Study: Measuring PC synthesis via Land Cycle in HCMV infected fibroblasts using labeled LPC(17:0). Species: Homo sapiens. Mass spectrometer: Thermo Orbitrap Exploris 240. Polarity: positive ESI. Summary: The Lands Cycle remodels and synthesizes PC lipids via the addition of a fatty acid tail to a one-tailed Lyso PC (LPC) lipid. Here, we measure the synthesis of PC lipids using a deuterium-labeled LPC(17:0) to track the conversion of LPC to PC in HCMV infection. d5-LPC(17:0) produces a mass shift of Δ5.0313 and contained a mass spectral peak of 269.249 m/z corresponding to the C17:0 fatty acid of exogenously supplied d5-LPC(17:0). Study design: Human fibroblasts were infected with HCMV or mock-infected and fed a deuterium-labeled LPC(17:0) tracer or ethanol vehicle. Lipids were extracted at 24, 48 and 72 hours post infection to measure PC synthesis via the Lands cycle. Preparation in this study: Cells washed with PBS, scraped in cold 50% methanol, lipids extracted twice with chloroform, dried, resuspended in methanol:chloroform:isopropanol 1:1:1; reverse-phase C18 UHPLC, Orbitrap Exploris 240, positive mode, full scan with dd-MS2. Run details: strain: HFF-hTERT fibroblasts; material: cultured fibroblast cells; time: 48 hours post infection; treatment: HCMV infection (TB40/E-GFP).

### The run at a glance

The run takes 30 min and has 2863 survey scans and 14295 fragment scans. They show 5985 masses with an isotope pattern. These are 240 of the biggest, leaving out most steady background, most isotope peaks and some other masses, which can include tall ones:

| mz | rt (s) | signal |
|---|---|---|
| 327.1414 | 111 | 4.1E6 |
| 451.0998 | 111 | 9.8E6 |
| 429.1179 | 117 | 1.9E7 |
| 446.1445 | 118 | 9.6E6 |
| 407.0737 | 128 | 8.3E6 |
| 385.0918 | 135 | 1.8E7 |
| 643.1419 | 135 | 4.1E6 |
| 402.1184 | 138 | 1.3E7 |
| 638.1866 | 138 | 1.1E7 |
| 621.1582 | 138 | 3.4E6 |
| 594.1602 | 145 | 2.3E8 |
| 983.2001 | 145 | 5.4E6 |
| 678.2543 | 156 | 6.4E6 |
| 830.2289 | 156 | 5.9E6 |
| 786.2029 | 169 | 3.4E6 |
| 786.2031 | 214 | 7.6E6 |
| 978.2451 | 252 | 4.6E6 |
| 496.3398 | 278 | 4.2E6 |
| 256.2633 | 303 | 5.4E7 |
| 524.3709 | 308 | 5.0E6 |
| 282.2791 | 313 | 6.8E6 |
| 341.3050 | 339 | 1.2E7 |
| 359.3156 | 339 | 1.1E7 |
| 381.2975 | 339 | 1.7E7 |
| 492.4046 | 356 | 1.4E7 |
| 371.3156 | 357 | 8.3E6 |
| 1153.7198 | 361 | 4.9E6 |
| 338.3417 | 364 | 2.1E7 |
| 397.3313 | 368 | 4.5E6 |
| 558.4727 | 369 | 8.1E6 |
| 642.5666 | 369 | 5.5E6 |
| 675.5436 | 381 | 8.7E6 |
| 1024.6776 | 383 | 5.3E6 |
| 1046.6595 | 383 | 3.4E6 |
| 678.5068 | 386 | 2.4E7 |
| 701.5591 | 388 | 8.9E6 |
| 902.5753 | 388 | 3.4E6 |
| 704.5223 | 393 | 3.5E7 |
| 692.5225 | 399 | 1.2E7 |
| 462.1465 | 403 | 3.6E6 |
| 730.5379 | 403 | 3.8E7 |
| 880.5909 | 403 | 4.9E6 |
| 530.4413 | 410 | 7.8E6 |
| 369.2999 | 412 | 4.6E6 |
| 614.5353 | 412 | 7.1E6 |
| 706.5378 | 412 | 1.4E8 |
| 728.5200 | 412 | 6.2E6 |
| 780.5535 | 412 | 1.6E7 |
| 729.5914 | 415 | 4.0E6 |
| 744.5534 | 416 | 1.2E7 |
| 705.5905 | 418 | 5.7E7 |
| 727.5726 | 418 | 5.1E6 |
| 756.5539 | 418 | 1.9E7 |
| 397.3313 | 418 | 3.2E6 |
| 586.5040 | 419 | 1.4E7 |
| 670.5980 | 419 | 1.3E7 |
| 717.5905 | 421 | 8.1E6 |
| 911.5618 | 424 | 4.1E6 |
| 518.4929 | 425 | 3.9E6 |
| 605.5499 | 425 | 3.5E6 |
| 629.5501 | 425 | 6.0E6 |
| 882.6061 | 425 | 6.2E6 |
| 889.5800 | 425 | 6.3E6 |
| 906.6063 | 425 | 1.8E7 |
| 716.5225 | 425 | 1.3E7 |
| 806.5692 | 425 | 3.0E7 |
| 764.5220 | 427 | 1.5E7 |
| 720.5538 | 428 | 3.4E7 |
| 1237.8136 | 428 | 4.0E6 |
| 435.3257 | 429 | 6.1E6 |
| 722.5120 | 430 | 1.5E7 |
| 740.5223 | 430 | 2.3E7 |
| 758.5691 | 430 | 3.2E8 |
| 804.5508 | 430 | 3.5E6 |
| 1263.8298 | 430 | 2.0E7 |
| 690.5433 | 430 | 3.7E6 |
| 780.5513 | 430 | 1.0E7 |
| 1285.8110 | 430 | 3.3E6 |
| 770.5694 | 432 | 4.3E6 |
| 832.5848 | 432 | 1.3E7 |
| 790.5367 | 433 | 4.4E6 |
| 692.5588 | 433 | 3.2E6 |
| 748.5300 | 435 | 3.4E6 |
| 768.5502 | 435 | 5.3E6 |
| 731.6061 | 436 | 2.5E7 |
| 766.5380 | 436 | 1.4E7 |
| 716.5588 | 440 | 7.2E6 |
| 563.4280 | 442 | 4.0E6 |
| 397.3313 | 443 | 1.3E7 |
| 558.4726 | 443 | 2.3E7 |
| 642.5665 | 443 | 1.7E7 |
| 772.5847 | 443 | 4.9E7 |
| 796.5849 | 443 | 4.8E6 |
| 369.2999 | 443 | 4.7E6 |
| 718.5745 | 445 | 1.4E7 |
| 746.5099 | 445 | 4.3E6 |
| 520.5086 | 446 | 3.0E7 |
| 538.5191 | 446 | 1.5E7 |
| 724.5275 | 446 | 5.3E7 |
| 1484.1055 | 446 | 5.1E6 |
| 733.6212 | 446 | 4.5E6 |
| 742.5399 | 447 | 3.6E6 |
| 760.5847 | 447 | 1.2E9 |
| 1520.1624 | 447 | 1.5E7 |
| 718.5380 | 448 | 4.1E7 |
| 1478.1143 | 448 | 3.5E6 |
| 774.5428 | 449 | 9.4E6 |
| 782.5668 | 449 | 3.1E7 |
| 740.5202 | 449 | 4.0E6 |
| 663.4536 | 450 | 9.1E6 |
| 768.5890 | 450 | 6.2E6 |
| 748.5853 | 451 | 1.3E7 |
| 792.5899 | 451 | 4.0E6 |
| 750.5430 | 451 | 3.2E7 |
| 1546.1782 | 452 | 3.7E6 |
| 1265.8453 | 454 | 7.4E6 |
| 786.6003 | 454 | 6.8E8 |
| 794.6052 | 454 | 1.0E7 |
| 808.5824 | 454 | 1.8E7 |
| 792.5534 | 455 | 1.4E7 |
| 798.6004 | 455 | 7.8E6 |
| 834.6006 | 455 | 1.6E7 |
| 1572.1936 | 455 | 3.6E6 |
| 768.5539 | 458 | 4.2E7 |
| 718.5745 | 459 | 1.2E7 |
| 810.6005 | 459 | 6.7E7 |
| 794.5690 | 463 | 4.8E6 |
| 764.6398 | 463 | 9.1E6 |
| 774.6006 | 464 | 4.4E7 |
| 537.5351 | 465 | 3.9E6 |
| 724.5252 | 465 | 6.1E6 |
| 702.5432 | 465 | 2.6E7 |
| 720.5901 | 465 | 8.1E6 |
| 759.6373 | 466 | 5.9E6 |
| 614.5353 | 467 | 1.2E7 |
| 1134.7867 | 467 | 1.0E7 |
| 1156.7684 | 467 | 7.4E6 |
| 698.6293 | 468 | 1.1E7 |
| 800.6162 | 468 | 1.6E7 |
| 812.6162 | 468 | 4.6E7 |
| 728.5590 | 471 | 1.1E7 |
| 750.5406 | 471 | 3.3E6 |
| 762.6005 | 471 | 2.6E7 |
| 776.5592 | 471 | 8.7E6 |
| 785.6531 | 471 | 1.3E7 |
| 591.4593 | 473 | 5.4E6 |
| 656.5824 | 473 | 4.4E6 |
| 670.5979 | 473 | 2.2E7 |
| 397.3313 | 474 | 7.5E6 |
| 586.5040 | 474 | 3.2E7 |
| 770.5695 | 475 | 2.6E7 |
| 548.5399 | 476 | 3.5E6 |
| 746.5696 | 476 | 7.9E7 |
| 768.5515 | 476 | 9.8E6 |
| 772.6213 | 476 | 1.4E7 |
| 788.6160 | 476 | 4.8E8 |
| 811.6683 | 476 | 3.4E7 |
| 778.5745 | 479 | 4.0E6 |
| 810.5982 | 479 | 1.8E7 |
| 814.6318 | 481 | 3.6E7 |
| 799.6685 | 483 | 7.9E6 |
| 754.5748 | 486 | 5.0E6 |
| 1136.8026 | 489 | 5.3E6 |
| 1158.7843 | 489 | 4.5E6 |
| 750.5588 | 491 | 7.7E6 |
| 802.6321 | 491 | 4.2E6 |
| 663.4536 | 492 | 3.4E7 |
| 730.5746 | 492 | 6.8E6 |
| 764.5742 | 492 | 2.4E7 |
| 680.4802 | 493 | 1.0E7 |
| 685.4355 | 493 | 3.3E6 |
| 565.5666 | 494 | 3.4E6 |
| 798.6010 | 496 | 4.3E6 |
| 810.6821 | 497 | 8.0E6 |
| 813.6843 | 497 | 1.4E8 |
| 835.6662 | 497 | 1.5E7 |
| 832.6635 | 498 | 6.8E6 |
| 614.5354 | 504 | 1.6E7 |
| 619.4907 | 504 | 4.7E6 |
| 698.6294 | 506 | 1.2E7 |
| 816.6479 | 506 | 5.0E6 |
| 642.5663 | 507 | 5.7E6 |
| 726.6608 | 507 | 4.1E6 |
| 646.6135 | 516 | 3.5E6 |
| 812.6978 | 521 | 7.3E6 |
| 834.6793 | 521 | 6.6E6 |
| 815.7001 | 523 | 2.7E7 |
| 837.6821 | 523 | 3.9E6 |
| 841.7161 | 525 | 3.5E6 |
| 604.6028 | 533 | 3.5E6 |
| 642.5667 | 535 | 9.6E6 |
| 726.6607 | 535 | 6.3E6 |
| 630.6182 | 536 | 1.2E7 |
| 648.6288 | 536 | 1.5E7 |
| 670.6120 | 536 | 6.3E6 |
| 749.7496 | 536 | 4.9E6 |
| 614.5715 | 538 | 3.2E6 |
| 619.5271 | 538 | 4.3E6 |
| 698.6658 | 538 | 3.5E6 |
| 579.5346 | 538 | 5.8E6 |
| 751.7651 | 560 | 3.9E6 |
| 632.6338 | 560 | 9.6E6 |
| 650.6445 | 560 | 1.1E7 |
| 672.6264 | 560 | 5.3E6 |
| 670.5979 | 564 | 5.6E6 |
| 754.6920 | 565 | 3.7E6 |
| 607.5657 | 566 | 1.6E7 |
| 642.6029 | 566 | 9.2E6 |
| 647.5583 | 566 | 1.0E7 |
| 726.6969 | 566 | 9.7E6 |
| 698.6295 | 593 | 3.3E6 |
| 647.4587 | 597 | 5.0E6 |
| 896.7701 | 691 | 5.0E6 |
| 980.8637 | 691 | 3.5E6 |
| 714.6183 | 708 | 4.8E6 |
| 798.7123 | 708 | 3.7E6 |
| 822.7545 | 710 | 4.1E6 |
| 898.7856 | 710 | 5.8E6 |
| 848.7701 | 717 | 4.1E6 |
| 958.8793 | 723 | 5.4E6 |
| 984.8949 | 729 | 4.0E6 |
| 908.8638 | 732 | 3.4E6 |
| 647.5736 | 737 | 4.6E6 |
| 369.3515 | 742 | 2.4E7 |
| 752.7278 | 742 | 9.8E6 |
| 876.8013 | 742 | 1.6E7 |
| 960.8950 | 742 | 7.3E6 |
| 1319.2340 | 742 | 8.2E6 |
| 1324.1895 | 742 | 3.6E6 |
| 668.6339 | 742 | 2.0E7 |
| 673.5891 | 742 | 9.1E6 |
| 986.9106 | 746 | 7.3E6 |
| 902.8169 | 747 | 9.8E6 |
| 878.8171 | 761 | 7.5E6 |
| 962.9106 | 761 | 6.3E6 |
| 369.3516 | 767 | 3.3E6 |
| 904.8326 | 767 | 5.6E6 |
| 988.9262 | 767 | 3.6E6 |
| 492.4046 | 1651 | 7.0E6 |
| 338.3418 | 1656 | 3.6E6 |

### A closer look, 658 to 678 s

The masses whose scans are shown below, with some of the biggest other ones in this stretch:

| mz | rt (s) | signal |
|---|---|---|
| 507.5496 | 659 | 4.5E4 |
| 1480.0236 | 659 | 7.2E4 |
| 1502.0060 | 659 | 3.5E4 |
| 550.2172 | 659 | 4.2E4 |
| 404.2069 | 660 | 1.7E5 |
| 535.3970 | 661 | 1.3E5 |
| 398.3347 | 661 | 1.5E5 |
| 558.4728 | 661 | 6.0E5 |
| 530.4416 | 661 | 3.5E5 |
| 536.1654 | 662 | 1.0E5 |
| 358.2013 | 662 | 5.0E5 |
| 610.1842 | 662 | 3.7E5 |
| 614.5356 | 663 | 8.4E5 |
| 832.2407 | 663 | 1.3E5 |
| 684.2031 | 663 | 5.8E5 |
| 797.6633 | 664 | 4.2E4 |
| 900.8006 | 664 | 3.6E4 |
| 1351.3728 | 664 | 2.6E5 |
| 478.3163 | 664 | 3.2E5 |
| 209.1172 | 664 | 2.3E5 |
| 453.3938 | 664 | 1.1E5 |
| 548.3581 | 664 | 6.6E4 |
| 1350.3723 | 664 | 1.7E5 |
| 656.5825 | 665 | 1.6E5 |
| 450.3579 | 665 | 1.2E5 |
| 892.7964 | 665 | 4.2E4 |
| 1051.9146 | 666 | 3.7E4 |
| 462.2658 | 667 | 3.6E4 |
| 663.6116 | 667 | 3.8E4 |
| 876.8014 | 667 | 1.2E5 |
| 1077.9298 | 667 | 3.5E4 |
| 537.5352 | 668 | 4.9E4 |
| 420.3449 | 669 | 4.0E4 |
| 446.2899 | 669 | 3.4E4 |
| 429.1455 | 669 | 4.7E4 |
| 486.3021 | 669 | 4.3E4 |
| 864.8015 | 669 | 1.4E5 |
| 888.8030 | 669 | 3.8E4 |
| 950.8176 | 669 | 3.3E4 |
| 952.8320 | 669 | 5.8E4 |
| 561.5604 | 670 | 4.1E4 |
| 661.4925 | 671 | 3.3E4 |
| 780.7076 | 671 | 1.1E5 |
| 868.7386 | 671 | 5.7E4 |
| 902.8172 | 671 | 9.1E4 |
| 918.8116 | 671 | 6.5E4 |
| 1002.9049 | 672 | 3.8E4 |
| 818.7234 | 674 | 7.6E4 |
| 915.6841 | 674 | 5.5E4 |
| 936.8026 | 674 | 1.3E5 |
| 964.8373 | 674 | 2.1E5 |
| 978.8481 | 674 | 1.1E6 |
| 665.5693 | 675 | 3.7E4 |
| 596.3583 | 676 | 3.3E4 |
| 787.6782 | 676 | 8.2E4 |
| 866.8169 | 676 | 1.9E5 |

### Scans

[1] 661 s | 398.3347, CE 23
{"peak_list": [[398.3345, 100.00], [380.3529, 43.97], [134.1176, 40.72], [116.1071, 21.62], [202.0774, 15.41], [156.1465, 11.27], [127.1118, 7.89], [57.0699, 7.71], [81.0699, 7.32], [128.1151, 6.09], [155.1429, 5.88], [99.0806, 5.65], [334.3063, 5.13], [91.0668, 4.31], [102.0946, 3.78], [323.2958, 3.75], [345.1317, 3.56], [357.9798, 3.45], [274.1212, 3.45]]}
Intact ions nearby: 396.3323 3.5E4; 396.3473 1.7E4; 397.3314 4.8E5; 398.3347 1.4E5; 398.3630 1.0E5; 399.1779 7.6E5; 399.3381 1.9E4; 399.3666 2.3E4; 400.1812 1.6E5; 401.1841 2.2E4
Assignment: The ion is C24H45O4+. What was isolated is the M+1 isotope of that ion.

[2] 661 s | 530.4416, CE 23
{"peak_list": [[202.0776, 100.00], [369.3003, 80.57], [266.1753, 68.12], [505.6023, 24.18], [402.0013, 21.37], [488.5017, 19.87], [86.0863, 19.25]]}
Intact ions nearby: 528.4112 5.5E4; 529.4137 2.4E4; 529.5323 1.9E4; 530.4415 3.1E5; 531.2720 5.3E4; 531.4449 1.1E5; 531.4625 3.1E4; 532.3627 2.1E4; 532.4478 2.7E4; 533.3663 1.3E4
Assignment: Tentative composition C30H60NO6+.

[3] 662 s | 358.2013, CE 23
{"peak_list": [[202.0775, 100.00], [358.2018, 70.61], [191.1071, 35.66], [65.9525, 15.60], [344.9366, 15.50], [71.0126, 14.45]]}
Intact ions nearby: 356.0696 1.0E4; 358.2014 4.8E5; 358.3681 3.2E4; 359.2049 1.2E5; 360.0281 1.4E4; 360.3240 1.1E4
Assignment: Tentative composition C21H28NO4+. A better scan would help confirm this.

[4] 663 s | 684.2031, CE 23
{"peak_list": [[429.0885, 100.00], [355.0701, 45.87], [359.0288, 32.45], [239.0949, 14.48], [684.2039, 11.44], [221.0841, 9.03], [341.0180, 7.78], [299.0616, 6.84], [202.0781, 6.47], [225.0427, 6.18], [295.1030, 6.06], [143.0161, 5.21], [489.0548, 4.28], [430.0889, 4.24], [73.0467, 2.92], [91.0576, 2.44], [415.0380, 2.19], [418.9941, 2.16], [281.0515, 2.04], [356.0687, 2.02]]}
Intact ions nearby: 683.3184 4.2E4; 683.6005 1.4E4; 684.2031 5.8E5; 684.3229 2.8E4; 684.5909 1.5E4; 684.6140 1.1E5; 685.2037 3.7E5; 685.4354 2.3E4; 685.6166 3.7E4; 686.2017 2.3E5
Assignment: Likely siloxane background ion.

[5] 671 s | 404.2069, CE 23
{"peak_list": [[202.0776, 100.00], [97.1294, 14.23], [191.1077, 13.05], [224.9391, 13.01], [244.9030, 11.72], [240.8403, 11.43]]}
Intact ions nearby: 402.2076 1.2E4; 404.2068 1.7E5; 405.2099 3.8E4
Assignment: Tentative composition C22H30NO6+. A better scan would help confirm this.
Possible structures for C22H26O6 [M+NH4]+ (probability): Tofogliflozin, CCc1ccc(Cc2ccc3c(c2)C2(OC3)OC(CO)C(O)C(O)C2O)cc1 (38%); none of these (62%)
Peak formulas, by exact mass: 202.0776: C16H10+•

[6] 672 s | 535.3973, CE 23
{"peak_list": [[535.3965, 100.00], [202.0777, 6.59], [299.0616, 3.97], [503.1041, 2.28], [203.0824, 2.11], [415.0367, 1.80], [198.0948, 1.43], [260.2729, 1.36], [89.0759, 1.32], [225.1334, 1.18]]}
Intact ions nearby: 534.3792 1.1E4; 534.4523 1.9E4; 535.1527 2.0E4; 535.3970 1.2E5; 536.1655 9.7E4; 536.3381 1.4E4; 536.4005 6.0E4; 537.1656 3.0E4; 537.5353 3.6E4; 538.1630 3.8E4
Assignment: Tentative composition C30H56NaO6+. Another ion of the same compound would help confirm this.

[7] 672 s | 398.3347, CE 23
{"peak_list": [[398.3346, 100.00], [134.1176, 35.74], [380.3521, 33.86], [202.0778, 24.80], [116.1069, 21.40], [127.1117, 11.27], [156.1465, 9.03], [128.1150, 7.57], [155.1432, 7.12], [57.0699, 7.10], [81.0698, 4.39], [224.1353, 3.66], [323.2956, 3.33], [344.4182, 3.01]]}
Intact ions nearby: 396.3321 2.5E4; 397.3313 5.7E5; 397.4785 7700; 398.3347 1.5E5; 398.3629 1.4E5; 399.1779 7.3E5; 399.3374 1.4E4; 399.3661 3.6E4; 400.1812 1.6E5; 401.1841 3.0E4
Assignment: The ion is C24H45O4+. What was isolated is the M+1 isotope of that ion.

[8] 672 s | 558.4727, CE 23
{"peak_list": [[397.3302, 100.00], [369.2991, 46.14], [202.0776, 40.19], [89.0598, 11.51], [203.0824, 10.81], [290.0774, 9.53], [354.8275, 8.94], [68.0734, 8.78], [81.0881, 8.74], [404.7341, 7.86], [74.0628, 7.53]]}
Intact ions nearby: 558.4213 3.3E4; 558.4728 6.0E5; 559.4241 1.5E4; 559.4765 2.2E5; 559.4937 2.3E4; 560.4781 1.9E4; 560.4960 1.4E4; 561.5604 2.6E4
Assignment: C32H64NO6+; most likely C32H60O6 as [M+NH4]+. No structure assigned.
Possible structures for C32H60O6 [M+NH4]+ (probability): 2,2-bis(octanoyloxymethyl)butyl decanoate, CCCCCCCCCC(=O)OCC(CC)(COC(=O)CCCCCCC)COC(=O)CCCCCCC (8%); none of these (92%)
Peak formulas, by exact mass: 397.3302: C24H45O4+; 369.2991: C22H41O4+

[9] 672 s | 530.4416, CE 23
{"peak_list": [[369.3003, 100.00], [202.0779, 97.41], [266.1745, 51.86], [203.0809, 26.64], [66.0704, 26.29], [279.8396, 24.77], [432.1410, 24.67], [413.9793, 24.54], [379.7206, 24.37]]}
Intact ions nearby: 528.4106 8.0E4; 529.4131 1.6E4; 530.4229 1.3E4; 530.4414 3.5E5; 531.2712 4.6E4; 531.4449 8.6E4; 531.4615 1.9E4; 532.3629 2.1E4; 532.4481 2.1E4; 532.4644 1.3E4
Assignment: Tentative composition C30H60NO6+. A better scan would help confirm this.

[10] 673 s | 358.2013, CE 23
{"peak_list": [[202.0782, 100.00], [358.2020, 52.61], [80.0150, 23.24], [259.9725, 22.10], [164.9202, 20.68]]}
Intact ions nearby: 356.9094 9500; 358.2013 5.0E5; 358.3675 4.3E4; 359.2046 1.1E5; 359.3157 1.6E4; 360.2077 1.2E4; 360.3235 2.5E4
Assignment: Tentative composition C21H28NO4+. A better scan would help confirm this.

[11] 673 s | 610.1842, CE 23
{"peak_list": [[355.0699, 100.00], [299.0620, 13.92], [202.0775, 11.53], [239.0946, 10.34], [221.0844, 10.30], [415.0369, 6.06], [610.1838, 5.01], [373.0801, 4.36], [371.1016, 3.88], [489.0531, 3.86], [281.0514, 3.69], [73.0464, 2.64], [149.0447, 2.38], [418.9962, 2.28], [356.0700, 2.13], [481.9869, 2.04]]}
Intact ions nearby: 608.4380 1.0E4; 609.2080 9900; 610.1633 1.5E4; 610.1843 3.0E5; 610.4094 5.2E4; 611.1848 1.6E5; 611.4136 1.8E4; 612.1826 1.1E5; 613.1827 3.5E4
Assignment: Likely siloxane background ion.

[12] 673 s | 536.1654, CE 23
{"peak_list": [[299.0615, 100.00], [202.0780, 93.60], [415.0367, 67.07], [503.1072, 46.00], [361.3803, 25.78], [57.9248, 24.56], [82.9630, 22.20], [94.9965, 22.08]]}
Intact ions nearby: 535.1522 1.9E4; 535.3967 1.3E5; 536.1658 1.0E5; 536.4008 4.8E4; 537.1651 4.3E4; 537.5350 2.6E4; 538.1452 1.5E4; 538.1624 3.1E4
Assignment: Likely siloxane background ion.

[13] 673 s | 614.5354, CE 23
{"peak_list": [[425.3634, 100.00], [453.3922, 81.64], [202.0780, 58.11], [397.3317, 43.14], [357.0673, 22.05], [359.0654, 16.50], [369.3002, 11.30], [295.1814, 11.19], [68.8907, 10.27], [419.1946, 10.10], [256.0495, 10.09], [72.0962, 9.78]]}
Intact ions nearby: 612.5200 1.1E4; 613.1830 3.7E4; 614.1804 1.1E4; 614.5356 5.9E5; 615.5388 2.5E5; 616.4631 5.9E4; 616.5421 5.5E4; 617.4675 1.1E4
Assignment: C36H72NO6+; most likely C36H68O6 as [M+NH4]+. No structure assigned.

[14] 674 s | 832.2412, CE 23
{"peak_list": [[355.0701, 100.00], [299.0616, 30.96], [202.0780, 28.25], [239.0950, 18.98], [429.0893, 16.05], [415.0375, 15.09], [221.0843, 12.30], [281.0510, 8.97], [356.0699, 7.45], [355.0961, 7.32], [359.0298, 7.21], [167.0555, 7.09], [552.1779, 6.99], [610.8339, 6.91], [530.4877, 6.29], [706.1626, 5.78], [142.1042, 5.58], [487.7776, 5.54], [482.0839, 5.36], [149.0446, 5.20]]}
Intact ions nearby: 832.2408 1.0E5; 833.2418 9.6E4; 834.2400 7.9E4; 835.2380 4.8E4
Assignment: Likely siloxane background ion.

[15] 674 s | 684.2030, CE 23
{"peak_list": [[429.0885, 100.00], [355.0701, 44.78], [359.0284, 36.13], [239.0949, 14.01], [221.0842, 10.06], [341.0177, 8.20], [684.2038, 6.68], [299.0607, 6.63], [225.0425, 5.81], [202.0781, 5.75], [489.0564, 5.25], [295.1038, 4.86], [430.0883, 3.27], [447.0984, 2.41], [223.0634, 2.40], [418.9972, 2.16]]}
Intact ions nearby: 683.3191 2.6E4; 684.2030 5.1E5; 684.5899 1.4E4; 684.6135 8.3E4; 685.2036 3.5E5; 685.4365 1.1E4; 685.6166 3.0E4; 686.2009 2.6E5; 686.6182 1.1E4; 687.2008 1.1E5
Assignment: Likely siloxane background ion.

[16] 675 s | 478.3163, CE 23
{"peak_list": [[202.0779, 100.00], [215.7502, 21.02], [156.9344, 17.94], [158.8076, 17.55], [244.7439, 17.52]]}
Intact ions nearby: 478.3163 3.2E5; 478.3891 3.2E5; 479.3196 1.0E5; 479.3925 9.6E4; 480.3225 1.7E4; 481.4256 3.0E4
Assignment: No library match. Candidate ion formulas, none certain: C27H44NO6+, score 0.13.

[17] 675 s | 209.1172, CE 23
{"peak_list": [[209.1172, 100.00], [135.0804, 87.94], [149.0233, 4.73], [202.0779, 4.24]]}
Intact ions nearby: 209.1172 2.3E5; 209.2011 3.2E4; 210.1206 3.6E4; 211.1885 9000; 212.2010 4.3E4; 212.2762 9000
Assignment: C12H17O3+; most likely C12H16O3 as [M+H]+. No structure assigned.
Peak formulas, by exact mass: 209.1172: C12H17O3+ (precursor); 135.0804: C9H11O+ (C3H6O2 lost)

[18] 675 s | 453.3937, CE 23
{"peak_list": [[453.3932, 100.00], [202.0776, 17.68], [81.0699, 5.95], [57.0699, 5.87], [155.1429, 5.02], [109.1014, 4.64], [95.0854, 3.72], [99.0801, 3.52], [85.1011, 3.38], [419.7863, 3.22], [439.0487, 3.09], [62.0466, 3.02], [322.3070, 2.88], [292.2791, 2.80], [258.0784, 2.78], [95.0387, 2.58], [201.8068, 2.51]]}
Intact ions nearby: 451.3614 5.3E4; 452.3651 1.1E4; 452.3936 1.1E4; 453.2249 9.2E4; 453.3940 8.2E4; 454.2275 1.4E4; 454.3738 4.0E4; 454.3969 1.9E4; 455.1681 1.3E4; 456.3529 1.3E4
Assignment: Tentative composition C28H53O4+. May be an in-source fragment. The spectrum may be mixed.

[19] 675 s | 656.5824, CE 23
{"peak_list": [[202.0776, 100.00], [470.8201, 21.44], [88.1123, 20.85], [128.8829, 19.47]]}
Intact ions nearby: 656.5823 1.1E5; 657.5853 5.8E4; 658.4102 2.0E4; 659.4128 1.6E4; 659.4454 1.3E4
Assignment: Tentative composition C39H78NO6+.

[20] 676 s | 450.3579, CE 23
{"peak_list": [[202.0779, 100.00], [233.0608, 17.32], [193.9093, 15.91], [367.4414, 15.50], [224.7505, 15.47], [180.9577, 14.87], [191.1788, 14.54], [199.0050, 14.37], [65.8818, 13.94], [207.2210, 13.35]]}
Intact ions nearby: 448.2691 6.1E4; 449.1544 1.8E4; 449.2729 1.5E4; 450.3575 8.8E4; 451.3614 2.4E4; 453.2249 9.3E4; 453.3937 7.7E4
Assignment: Tentative composition C27H48NO4+.

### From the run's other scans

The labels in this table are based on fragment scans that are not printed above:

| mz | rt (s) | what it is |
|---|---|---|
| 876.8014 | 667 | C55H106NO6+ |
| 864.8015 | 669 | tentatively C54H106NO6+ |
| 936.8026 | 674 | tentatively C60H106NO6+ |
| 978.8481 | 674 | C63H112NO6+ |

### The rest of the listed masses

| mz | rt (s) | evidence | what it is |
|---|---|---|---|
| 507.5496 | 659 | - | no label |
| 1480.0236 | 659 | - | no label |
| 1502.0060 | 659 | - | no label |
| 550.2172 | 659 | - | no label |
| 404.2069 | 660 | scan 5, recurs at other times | tentatively C22H30NO6+ (perhaps background, or a peak's tail) |
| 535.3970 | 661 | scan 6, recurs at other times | tentatively C30H56NaO6+ (perhaps background, or a peak's tail) |
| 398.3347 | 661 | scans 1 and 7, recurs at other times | perhaps an isotope peak of C24H45O4+ (perhaps background, or a peak's tail) |
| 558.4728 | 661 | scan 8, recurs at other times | probably C32H60O6 [M+NH4]+ (perhaps background, or a peak's tail) |
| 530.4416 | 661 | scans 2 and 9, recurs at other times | tentatively C30H60NO6+ (perhaps background, or a peak's tail) |
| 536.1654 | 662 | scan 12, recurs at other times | probably a siloxane background ion (perhaps background, or a peak's tail) |
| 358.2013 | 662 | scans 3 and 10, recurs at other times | tentatively C21H28NO4+ (perhaps background, or a peak's tail) |
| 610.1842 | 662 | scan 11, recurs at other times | probably a siloxane background ion (perhaps background, or a peak's tail) |
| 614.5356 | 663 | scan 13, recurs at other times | probably C36H68O6 [M+NH4]+ (perhaps background, or a peak's tail) |
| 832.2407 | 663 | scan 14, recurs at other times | probably a siloxane background ion (perhaps background, or a peak's tail) |
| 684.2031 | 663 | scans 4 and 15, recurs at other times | probably a siloxane background ion (perhaps background, or a peak's tail) |
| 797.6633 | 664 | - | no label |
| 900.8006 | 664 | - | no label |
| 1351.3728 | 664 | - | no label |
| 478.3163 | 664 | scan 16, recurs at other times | no label (perhaps background, or a peak's tail) |
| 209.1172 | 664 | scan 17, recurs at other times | probably C12H16O3 [M+H]+ (perhaps background, or a peak's tail) |
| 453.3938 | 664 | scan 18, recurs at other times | tentatively C28H53O4+ (the spectrum may be mixed) (perhaps background, or a peak's tail) |
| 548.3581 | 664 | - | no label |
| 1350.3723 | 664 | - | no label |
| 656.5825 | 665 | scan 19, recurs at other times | tentatively C39H78NO6+ (perhaps background, or a peak's tail) |
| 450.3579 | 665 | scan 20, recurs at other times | tentatively C27H48NO4+ (perhaps background, or a peak's tail) |
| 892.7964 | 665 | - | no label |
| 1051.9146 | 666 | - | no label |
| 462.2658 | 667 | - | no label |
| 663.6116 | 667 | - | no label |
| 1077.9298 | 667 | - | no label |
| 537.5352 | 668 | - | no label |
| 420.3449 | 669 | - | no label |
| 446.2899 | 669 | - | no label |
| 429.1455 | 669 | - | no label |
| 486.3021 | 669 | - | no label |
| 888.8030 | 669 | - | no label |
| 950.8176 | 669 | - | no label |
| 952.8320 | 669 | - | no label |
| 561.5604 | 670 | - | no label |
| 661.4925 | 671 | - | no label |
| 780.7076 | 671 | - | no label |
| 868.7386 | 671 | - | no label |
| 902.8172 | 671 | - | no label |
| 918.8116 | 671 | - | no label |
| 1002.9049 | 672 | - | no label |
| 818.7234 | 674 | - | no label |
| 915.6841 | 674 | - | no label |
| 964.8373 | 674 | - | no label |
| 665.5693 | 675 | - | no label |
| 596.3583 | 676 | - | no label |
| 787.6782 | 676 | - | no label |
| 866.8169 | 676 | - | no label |